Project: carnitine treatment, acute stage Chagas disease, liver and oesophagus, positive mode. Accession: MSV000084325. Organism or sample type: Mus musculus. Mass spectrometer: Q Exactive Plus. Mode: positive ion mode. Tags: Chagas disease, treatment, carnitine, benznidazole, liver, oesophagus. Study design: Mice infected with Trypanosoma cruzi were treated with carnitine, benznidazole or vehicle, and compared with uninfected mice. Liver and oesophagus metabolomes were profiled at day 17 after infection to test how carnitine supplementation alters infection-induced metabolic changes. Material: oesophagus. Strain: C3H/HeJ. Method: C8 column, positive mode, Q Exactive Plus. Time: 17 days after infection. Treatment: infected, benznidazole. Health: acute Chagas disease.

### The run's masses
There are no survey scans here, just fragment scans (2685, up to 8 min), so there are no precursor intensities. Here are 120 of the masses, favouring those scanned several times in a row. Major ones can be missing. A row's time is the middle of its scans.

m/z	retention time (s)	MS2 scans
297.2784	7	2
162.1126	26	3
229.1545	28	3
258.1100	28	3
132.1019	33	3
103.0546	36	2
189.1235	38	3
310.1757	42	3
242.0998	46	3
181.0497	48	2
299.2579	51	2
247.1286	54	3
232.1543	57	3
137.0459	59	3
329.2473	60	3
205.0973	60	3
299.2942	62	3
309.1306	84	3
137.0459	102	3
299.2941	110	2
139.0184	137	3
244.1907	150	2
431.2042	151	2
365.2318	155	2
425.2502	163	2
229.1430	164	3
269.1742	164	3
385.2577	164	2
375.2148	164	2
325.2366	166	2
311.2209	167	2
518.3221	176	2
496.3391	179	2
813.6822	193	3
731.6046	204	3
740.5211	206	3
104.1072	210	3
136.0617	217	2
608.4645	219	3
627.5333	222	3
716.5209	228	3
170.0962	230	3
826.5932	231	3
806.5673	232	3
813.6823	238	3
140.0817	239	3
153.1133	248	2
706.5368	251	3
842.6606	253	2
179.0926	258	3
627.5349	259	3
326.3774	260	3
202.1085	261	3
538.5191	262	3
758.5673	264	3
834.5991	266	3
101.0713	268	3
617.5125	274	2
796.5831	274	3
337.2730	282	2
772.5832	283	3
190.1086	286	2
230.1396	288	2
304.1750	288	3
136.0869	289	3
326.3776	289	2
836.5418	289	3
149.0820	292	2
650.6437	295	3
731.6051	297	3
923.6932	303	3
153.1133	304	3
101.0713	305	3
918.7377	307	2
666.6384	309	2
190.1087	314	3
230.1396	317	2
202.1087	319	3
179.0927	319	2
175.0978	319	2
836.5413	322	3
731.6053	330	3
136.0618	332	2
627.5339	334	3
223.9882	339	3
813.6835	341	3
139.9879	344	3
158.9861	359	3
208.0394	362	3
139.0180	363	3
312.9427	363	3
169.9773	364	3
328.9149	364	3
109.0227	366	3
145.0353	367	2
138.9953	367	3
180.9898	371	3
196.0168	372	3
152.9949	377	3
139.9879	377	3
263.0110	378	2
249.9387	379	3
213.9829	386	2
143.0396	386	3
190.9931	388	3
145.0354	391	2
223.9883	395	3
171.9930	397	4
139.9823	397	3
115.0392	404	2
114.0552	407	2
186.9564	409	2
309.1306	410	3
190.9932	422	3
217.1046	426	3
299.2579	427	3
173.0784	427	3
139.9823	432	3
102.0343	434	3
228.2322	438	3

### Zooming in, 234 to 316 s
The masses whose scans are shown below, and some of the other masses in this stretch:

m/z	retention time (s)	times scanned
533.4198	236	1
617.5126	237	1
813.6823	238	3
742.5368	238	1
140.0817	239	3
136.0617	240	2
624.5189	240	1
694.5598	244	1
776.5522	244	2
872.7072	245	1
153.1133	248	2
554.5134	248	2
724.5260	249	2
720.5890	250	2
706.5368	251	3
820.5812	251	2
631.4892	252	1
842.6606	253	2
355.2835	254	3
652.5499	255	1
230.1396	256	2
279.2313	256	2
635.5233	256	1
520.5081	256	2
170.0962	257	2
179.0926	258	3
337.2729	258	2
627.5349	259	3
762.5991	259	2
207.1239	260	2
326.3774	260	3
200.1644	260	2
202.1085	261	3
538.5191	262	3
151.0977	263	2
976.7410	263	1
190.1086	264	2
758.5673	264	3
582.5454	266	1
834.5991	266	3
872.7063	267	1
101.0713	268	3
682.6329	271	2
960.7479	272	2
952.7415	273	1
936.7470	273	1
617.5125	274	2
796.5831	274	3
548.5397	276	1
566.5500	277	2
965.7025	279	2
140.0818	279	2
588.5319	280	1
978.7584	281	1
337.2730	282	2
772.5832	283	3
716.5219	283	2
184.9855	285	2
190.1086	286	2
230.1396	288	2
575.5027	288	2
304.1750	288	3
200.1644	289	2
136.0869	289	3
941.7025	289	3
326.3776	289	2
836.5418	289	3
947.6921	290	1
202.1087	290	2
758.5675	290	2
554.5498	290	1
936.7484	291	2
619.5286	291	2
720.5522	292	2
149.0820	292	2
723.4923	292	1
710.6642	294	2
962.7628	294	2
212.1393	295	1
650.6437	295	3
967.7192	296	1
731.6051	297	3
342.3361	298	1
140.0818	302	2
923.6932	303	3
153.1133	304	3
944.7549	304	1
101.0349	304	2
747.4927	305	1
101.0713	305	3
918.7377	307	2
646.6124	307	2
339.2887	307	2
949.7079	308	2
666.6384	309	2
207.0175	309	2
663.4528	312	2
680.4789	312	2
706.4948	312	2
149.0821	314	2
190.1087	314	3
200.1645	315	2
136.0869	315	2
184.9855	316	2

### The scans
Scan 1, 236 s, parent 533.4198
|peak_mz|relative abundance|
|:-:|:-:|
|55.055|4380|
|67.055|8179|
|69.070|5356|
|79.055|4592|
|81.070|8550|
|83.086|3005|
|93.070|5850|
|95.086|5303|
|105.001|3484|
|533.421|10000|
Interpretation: Ion formula C33H57O5+; adduct and structure open. Estimated probability 0.95. Likely class: Glycerolipids.
Peak assignments:
- 533.421: C33H57O5+ (precursor)
- 95.086: C7H11+
- 93.070: C7H9+
- 83.086: C6H11+
- 81.070: C6H9+
- 79.055: C6H7+
- 69.070: C5H9+
- 67.055: C5H7+
- 55.055: C4H7+

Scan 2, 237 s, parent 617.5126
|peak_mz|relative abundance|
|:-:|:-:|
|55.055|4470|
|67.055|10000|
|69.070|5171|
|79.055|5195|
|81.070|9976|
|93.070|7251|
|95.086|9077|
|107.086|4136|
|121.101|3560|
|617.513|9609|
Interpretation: Best ion formula, uncertain: C39H69O5+. Estimated probability 0.70.
Peak assignments:
- 617.513: C39H69O5+ (precursor)
- 121.101: C9H13+
- 107.086: C8H11+
- 95.086: C7H11+
- 93.070: C7H9+
- 81.070: C6H9+
- 79.055: C6H7+
- 69.070: C5H9+
- 67.055: C5H7+
- 55.055: C4H7+

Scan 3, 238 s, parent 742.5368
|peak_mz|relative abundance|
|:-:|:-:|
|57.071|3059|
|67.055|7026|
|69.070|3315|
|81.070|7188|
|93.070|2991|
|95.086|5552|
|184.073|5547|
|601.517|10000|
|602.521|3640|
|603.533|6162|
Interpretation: Ion formula C41H77NO8P+; adduct and structure open. Estimated probability 1.00. Likely class: Glycerophospholipids.
Peak assignments:
- 603.533: C39H71O4+
- 601.517: C39H69O4+
- 184.073: C5H15NO4P+
- 95.086: C7H11+
- 93.070: C7H9+
- 81.070: C6H9+
- 69.070: C5H9+
- 67.055: C5H7+
- 57.071: C4H9+

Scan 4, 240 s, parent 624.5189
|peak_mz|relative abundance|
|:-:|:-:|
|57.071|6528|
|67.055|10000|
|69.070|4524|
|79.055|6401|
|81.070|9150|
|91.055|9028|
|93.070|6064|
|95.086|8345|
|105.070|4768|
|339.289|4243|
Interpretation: Ion formula C37H70NO6+; adduct and structure open. Estimated probability 0.95.
Peak assignments:
- 339.289: C21H39O3+
- 105.070: C8H9+
- 95.086: C7H11+
- 93.070: C7H9+
- 91.055: C7H7+
- 81.070: C6H9+
- 79.055: C6H7+
- 69.070: C5H9+
- 67.055: C5H7+
- 57.071: C4H9+

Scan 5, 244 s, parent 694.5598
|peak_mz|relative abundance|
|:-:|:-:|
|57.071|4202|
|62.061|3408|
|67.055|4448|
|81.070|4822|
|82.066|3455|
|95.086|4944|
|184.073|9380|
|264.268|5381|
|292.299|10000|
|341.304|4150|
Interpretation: By mass alone: 95.086 C7H11+, 82.066 C5H8N+, 81.070 C6H9+, 67.055 C5H7+, 62.061 C2H8NO+, 57.071 C4H9+.

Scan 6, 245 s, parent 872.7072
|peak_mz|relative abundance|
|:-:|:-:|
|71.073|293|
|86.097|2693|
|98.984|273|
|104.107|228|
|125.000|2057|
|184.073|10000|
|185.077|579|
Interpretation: PC 42:1, C50H98NO8P, [M+H]+; phosphatidylcholine by its class-specific fragments.
Peak assignments:
- 184.073: C5H15NO4P+
- 125.000: C2H6O4P+
- 86.097: C5H12N+

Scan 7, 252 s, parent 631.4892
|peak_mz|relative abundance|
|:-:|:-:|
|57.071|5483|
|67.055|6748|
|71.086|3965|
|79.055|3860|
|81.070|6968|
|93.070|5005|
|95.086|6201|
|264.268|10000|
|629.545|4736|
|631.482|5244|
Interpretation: By mass alone: 95.086 C7H11+, 93.070 C7H9+, 81.070 C6H9+, 79.055 C6H7+, 71.086 C5H11+, 67.055 C5H7+, 57.071 C4H9+. Formula candidates: C34H67N2O8+ 0.21.

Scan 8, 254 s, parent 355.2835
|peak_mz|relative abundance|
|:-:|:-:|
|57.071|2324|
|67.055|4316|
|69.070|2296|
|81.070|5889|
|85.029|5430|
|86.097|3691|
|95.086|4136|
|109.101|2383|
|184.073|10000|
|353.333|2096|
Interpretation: By mass alone: 109.101 C8H13+, 95.086 C7H11+, 86.097 C5H12N+, 85.029 C4H5O2+, 81.070 C6H9+, 69.070 C5H9+, 67.055 C5H7+, 57.071 C4H9+.

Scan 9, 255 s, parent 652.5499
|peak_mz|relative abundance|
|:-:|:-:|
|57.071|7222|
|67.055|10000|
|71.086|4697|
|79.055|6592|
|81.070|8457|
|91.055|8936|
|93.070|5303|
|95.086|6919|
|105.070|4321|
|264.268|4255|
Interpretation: Formula candidates: C39H74NO6+ 0.87. If C39H74NO6+: assigned ions: 105.070 C8H9+, 95.086 C7H11+, 93.070 C7H9+, 91.055 C7H7+, 81.070 C6H9+, 79.055 C6H7+, 71.086 C5H11+, 67.055 C5H7+, 57.071 C4H9+.

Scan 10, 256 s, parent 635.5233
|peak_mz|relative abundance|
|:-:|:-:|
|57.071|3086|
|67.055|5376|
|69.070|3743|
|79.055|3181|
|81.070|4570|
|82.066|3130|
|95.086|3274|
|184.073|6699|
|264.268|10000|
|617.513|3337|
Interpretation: Neutral losses: H2O to 617.513. By mass alone: 95.086 C7H11+, 82.066 C5H8N+, 81.070 C6H9+, 79.055 C6H7+, 69.070 C5H9+, 67.055 C5H7+, 57.071 C4H9+.

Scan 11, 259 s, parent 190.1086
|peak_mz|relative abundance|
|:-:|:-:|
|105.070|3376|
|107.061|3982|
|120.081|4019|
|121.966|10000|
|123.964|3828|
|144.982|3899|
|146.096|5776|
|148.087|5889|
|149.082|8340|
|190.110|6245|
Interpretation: Ion formula C9H12N5+; adduct and structure open. Estimated probability 0.92.
Peak assignments:
- 190.110: C9H12N5+ (precursor)
- 149.082: C7H9N4+
- 148.087: C8H10N3+
- 107.061: C6H7N2+

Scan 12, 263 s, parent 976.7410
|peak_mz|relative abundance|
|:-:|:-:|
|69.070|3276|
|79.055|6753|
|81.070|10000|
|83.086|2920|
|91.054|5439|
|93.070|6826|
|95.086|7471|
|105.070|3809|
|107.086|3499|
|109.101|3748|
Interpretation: By mass alone: 109.101 C8H13+, 107.086 C8H11+, 105.070 C8H9+, 95.086 C7H11+, 93.070 C7H9+, 91.054 C7H7+, 83.086 C6H11+, 81.070 C6H9+, 79.055 C6H7+, 69.070 C5H9+.

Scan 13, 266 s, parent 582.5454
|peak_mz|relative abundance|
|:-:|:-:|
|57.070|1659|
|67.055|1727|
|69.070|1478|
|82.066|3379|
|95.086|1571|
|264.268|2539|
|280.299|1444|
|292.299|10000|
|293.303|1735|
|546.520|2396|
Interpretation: Lipid Cer 36:1;O3 (C36H71NO4, [M+H]+); chains and positions are not fixed. Estimated probability 0.94.
Peak assignments:
- 292.299: C20H38N+
- 280.299: C19H38N+
- 264.268: C18H34N+
- 95.086: C7H11+
- 82.066: C5H8N+
- 69.070: C5H9+
- 67.055: C5H7+
- 57.070: C4H9+

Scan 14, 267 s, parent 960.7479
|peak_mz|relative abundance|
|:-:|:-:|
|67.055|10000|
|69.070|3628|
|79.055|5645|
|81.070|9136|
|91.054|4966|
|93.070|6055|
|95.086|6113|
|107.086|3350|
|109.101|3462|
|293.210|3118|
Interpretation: By mass alone: 109.101 C8H13+, 107.086 C8H11+, 95.086 C7H11+, 93.070 C7H9+, 91.054 C7H7+, 81.070 C6H9+, 79.055 C6H7+, 69.070 C5H9+, 67.055 C5H7+.

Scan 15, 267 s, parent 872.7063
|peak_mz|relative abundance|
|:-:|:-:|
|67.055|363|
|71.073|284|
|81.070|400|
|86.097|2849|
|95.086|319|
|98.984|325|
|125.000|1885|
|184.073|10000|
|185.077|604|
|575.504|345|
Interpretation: PC 42:1, C50H98NO8P, [M+H]+; phosphatidylcholine by its class-specific fragments.
Peak assignments:
- 184.073: C5H15NO4P+
- 125.000: C2H6O4P+
- 86.097: C5H12N+

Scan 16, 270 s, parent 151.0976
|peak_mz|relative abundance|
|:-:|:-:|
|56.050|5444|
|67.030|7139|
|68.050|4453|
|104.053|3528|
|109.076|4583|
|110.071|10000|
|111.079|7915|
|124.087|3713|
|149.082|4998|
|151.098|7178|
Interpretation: Ion formula C7H11N4+; adduct and structure open. Estimated probability 0.92.
Peak assignments:
- 151.098: C7H11N4+ (precursor)
- 124.087: C6H10N3+
- 110.071: C5H8N3+
- 109.076: C6H9N2+
- 68.050: C4H6N+
- 67.030: C3H3N2+
- 56.050: C3H6N+

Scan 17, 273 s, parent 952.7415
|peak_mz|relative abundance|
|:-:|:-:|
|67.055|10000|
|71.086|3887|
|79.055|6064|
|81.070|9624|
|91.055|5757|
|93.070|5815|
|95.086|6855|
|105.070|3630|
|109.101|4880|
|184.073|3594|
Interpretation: By mass alone: 109.101 C8H13+, 105.070 C8H9+, 95.086 C7H11+, 93.070 C7H9+, 91.055 C7H7+, 81.070 C6H9+, 79.055 C6H7+, 71.086 C5H11+, 67.055 C5H7+.

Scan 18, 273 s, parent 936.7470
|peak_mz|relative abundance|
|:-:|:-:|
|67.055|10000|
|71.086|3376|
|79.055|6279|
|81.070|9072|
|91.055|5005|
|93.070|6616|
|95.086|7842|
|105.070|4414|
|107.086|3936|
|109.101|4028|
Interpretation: Best ion formula, uncertain: C55H102NO10+. Estimated probability 0.56.
Peak assignments:
- 109.101: C8H13+
- 107.086: C8H11+
- 105.070: C8H9+
- 95.086: C7H11+
- 93.070: C7H9+
- 91.055: C7H7+
- 81.070: C6H9+
- 79.055: C6H7+
- 71.086: C5H11+
- 67.055: C5H7+

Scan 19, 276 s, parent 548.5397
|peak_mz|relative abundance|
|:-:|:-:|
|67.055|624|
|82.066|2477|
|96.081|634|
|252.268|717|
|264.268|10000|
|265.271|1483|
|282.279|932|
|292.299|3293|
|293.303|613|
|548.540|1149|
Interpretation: ceramide; Cer 36:1;O2; C36H71NO3; [M+H-H2O]+.
Peak assignments:
- 548.540: C36H70NO2+ (precursor)
- 292.299: C20H38N+
- 282.279: C18H36NO+
- 264.268: C18H34N+
- 252.268: C17H34N+
- 96.081: C6H10N+
- 82.066: C5H8N+
- 67.055: C5H7+

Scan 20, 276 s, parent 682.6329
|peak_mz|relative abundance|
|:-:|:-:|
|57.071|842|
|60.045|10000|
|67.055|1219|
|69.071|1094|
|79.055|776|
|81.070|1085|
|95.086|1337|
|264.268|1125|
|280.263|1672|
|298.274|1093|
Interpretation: Ion formula C42H84NO5+; adduct and structure open. Estimated probability 0.99.
Peak assignments:
- 298.274: C18H36NO2+
- 280.263: C18H34NO+
- 264.268: C18H34N+
- 95.086: C7H11+
- 81.070: C6H9+
- 79.055: C6H7+
- 69.071: C5H9+
- 67.055: C5H7+
- 60.045: C2H6NO+
- 57.071: C4H9+

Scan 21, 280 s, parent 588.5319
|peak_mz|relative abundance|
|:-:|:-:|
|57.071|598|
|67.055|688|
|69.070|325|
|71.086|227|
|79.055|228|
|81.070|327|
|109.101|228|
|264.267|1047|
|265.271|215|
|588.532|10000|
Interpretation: A weak lead: Cer 36:1;O2, C36H71NO3, [M+Na]+. Estimated probability 0.66.
Peak assignments:
- 588.532: C36H71NNaO3+ (precursor)
- 264.267: C16H35NNa+
- 109.101: C8H13+
- 81.070: C6H9+
- 79.055: C6H7+
- 71.086: C5H11+
- 69.070: C5H9+
- 67.055: C5H7+
- 57.071: C4H9+

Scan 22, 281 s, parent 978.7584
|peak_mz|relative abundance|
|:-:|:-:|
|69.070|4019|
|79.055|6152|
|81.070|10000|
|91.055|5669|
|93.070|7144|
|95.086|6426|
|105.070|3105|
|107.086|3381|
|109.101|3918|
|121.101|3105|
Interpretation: Best ion formula, uncertain: C57H104NO11+. Estimated probability 0.67.
Peak assignments:
- 121.101: C9H13+
- 109.101: C8H13+
- 107.086: C8H11+
- 105.070: C8H9+
- 95.086: C7H11+
- 93.070: C7H9+
- 91.055: C7H7+
- 81.070: C6H9+
- 79.055: C6H7+
- 69.070: C5H9+

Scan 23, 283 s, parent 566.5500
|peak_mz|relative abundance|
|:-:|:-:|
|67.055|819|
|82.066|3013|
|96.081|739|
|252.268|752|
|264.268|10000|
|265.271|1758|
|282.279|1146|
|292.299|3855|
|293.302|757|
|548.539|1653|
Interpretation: Appears at about the same time as scan 19, and the two masses fit one molecule, C36H71NO3, as [M+H-H2O]+ there and [M+H]+ here. Fragments are those of a ceramide. Mass fits Cer 36:1;O2, C36H71NO3, as [M+H]+.
Peak assignments:
- 548.539: C36H70NO2+
- 292.299: C20H38N+
- 282.279: C18H36NO+
- 264.268: C18H34N+
- 252.268: C17H34N+
- 96.081: C6H10N+
- 82.066: C5H8N+
- 67.055: C5H7+

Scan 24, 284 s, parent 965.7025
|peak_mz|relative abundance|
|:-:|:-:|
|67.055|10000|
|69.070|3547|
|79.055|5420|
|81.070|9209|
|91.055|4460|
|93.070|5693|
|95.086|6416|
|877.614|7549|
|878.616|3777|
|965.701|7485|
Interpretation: Best ion formula, uncertain: C61H98KO6+.
Peak assignments:
- 965.701: C61H98KO6+ (precursor)
- 878.616: C56H87KO5+•
- 877.614: C56H86KO5+
- 95.086: C7H11+
- 93.070: C7H9+
- 91.055: C7H7+
- 81.070: C6H9+
- 79.055: C6H7+
- 69.070: C5H9+
- 67.055: C5H7+

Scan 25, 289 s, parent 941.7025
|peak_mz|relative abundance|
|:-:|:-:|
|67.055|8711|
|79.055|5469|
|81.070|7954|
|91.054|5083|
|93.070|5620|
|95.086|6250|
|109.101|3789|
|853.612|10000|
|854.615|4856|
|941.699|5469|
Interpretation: By mass alone: 109.101 C8H13+, 95.086 C7H11+, 93.070 C7H9+, 91.054 C7H7+, 81.070 C6H9+, 79.055 C6H7+, 67.055 C5H7+.

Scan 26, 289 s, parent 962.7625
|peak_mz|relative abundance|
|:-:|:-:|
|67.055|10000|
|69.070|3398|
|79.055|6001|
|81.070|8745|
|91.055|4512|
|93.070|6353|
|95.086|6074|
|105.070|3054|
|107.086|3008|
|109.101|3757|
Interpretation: By mass alone: 109.101 C8H13+, 107.086 C8H11+, 105.070 C8H9+, 95.086 C7H11+, 93.070 C7H9+, 91.055 C7H7+, 81.070 C6H9+, 79.055 C6H7+, 69.070 C5H9+, 67.055 C5H7+.

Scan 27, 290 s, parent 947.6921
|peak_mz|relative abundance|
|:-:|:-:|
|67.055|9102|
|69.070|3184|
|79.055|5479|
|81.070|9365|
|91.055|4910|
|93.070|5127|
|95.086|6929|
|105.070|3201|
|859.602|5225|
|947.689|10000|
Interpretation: By mass alone: 105.070 C8H9+, 95.086 C7H11+, 93.070 C7H9+, 91.055 C7H7+, 81.070 C6H9+, 79.055 C6H7+, 69.070 C5H9+, 67.055 C5H7+.

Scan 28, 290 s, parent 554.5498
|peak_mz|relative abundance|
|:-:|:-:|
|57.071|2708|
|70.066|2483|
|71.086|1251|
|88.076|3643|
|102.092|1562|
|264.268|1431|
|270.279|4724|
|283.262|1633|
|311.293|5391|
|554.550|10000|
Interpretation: Ion formula C35H72NO3+; adduct and structure open. Estimated probability 0.99.
Peak assignments:
- 554.550: C35H72NO3+ (precursor)
- 270.279: C17H36NO+
- 71.086: C5H11+
- 57.071: C4H9+

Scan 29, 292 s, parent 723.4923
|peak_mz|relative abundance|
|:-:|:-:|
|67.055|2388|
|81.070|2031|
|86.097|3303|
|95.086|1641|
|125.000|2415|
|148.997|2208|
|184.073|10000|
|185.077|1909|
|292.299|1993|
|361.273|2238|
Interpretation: By mass alone: 95.086 C7H11+, 86.097 C5H12N+, 81.070 C6H9+, 67.055 C5H7+.

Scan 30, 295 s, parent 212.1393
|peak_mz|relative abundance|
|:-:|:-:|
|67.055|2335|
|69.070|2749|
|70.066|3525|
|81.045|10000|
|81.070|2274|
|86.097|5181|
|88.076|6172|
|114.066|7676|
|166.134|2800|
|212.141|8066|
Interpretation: Likely formula C10H17N3O2 ([M+H]+, ion C10H18N3O2+). Estimated probability 0.82.
Peak assignments:
- 212.141: C10H18N3O2+ (precursor)
- 166.134: C9H16N3+
- 114.066: C4H8N3O+
- 88.076: C4H10NO+
- 86.097: C5H12N+
- 81.070: C6H9+
- 81.045: C4H5N2+
- 70.066: C4H8N+
- 69.070: C5H9+
- 67.055: C5H7+
Chance of each structure for C10H17N3O2 [M+H]+:
- 15% CCC(C)C(NCc1cnc[nH]1)C(=O)O (in silico)
- 85% not listed

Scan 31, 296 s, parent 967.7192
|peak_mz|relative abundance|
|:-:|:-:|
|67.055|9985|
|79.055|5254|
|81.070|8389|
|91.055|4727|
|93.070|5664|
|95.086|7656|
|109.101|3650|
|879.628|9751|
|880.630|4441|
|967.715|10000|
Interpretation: By mass alone: 109.101 C8H13+, 95.086 C7H11+, 93.070 C7H9+, 91.055 C7H7+, 81.070 C6H9+, 79.055 C6H7+, 67.055 C5H7+.

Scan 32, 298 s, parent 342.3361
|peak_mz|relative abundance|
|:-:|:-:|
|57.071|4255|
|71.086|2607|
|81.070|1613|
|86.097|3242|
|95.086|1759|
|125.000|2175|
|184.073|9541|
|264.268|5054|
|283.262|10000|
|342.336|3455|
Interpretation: By mass alone: 95.086 C7H11+, 86.097 C5H12N+, 81.070 C6H9+, 71.086 C5H11+, 57.071 C4H9+.

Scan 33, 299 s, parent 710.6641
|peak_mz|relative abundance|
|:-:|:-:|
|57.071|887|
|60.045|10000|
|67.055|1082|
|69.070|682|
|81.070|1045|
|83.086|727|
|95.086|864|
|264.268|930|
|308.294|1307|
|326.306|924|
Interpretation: Ion formula C44H88NO5+; adduct and structure open. Estimated probability 0.97. Likely class: Sphingolipids.
Peak assignments:
- 326.306: C20H40NO2+
- 308.294: C20H38NO+
- 264.268: C18H34N+
- 95.086: C7H11+
- 83.086: C6H11+
- 81.070: C6H9+
- 69.070: C5H9+
- 67.055: C5H7+
- 60.045: C2H6NO+
- 57.071: C4H9+

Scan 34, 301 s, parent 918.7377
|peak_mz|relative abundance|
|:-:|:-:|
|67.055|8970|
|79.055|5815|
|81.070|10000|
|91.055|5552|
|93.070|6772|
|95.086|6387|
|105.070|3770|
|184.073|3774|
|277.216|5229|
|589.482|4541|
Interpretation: By mass alone: 105.070 C8H9+, 95.086 C7H11+, 93.070 C7H9+, 91.055 C7H7+, 81.070 C6H9+, 79.055 C6H7+, 67.055 C5H7+.

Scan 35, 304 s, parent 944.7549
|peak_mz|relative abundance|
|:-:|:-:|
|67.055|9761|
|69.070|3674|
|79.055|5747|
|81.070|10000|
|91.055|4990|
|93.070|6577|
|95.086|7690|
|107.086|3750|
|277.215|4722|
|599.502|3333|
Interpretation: Best ion formula, uncertain: C57H102NO9+.
Peak assignments:
- 599.502: C39H67O4+
- 277.215: C18H29O2+
- 107.086: C8H11+
- 95.086: C7H11+
- 93.070: C7H9+
- 91.055: C7H7+
- 81.070: C6H9+
- 79.055: C6H7+
- 69.070: C5H9+
- 67.055: C5H7+

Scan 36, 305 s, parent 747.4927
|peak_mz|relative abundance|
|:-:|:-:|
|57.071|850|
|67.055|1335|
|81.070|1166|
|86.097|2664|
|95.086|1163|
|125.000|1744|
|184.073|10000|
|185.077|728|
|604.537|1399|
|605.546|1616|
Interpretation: By mass alone: 95.086 C7H11+, 86.097 C5H12N+, 81.070 C6H9+, 67.055 C5H7+, 57.071 C4H9+.

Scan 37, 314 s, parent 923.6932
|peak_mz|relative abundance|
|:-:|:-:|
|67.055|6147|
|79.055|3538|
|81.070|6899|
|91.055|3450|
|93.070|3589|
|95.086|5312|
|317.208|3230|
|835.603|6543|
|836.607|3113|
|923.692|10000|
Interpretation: Likely formula C55H96O9 ([M+Na]+, ion C55H96NaO9+). Estimated probability 0.85.
Peak assignments:
- 923.692: C55H96NaO9+ (precursor)
- 835.603: C50H84NaO8+
- 317.208: C18H30NaO3+
- 95.086: C7H11+
- 93.070: C7H9+
- 91.055: C7H7+
- 81.070: C6H9+
- 79.055: C6H7+
- 67.055: C5H7+

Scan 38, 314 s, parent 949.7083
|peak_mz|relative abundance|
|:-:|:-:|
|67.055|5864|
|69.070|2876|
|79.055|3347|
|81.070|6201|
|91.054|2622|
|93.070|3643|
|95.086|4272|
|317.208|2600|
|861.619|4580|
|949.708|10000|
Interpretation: Best ion formula, uncertain: C57H98NaO9+.
Peak assignments:
- 949.708: C57H98NaO9+ (precursor)
- 861.619: C52H86NaO8+
- 317.208: C18H30NaO3+
- 95.086: C7H11+
- 93.070: C7H9+
- 91.054: C7H7+
- 81.070: C6H9+
- 79.055: C6H7+
- 69.070: C5H9+
- 67.055: C5H7+

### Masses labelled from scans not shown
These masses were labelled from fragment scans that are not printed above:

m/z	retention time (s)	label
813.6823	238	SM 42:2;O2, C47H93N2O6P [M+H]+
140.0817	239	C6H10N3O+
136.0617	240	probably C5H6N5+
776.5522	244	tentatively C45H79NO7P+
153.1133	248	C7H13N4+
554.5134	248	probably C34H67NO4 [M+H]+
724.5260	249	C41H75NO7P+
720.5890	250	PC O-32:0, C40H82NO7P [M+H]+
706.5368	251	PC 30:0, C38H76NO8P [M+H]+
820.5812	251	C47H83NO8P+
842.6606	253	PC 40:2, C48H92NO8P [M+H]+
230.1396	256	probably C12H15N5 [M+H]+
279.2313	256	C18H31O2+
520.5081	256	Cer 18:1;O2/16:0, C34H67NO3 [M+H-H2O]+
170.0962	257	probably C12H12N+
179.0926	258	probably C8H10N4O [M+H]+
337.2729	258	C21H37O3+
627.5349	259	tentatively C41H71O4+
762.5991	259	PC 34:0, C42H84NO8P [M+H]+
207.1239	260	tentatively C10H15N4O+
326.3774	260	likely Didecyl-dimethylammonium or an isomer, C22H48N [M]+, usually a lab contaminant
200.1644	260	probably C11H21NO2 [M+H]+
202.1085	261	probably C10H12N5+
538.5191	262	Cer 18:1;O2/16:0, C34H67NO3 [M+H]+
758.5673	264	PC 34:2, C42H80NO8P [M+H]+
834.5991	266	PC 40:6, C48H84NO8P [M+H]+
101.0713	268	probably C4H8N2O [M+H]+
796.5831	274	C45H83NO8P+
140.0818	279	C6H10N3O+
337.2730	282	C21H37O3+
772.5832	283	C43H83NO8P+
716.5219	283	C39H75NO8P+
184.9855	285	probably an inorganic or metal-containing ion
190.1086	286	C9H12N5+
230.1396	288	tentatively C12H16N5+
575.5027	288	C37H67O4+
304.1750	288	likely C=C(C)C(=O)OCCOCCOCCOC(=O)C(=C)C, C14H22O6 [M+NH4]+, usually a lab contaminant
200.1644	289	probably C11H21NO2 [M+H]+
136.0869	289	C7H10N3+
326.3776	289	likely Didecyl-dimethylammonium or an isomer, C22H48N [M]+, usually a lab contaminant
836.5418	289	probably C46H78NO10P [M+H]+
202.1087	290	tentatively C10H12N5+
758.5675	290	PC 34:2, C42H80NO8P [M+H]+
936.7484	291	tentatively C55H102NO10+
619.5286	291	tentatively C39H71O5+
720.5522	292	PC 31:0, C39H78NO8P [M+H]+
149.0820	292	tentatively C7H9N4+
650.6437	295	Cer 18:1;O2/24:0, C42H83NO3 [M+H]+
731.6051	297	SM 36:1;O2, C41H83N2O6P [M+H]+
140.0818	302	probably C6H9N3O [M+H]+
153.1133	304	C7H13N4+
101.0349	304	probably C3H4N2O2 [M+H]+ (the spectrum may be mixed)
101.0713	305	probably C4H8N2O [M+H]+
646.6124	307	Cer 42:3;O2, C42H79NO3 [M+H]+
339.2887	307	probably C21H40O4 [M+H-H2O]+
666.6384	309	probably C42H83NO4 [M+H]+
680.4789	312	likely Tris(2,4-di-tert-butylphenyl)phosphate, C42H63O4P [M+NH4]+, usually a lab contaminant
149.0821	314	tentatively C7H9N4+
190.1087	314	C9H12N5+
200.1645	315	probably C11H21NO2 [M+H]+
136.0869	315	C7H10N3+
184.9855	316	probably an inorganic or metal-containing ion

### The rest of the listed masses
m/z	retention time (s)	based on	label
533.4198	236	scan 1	C33H57O5+
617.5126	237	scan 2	tentatively C39H69O5+
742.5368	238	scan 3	C41H77NO8P+
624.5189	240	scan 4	C37H70NO6+
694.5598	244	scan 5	unknown
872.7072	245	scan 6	PC 42:1, C50H98NO8P [M+H]+
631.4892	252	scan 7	unknown
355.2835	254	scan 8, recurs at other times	unknown (perhaps background, or a peak's tail)
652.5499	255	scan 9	unknown
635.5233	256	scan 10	unknown
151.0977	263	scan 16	C7H11N4+
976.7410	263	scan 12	unknown
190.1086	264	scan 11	C9H12N5+
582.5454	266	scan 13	Cer 36:1;O3, C36H71NO4 [M+H]+
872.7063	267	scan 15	PC 42:1, C50H98NO8P [M+H]+
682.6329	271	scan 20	C42H84NO5+
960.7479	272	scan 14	unknown
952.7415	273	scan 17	unknown
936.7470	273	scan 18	tentatively C55H102NO10+
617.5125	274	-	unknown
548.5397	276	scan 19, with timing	probably [M+H-H2O]+ of the molecule that gives 566.5500 (Cer 36:1;O2)
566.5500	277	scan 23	Cer 36:1;O2, C36H71NO3 [M+H]+
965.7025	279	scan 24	tentatively C61H98KO6+
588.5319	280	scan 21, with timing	probably [M+Na]+ of the molecule that gives 566.5500 (Cer 36:1;O2)
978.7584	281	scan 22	tentatively C57H104NO11+
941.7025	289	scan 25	unknown
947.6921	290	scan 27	unknown
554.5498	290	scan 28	C35H72NO3+
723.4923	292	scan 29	unknown
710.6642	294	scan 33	C44H88NO5+
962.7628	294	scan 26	unknown
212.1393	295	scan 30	probably C10H17N3O2 [M+H]+
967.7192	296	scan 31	unknown
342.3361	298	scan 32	unknown
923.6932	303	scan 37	probably C55H96O9 [M+Na]+
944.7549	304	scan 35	tentatively C57H102NO9+
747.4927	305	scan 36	unknown
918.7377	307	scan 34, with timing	probably [M+NH4]+ of the molecule that gives 923.6932 (C55H96O9)
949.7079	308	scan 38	tentatively C57H98NaO9+
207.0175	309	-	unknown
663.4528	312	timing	probably [M+H]+ of the molecule that gives 680.4789 (likely Tris(2,4-di-tert-butylphenyl)phosphate), usually a lab contaminant
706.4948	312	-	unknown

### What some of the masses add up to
- At 277 s, 3 masses probably come from one molecule, Cer 36:1;O2 (C36H71NO3): 566.5500 [M+H]+, 588.5319 [M+Na]+ and 548.5397 [M+H-H2O]+.
- At 303 s, 2 masses probably come from one molecule, C55H96O9: 923.6932 [M+Na]+ and 918.7377 [M+NH4]+.
- At 312 s, 2 masses probably come from one molecule, likely Tris(2,4-di-tert-butylphenyl)phosphate (C42H63O4P), usually a lab contaminant: 680.4789 [M+NH4]+ and 663.4528 [M+H]+.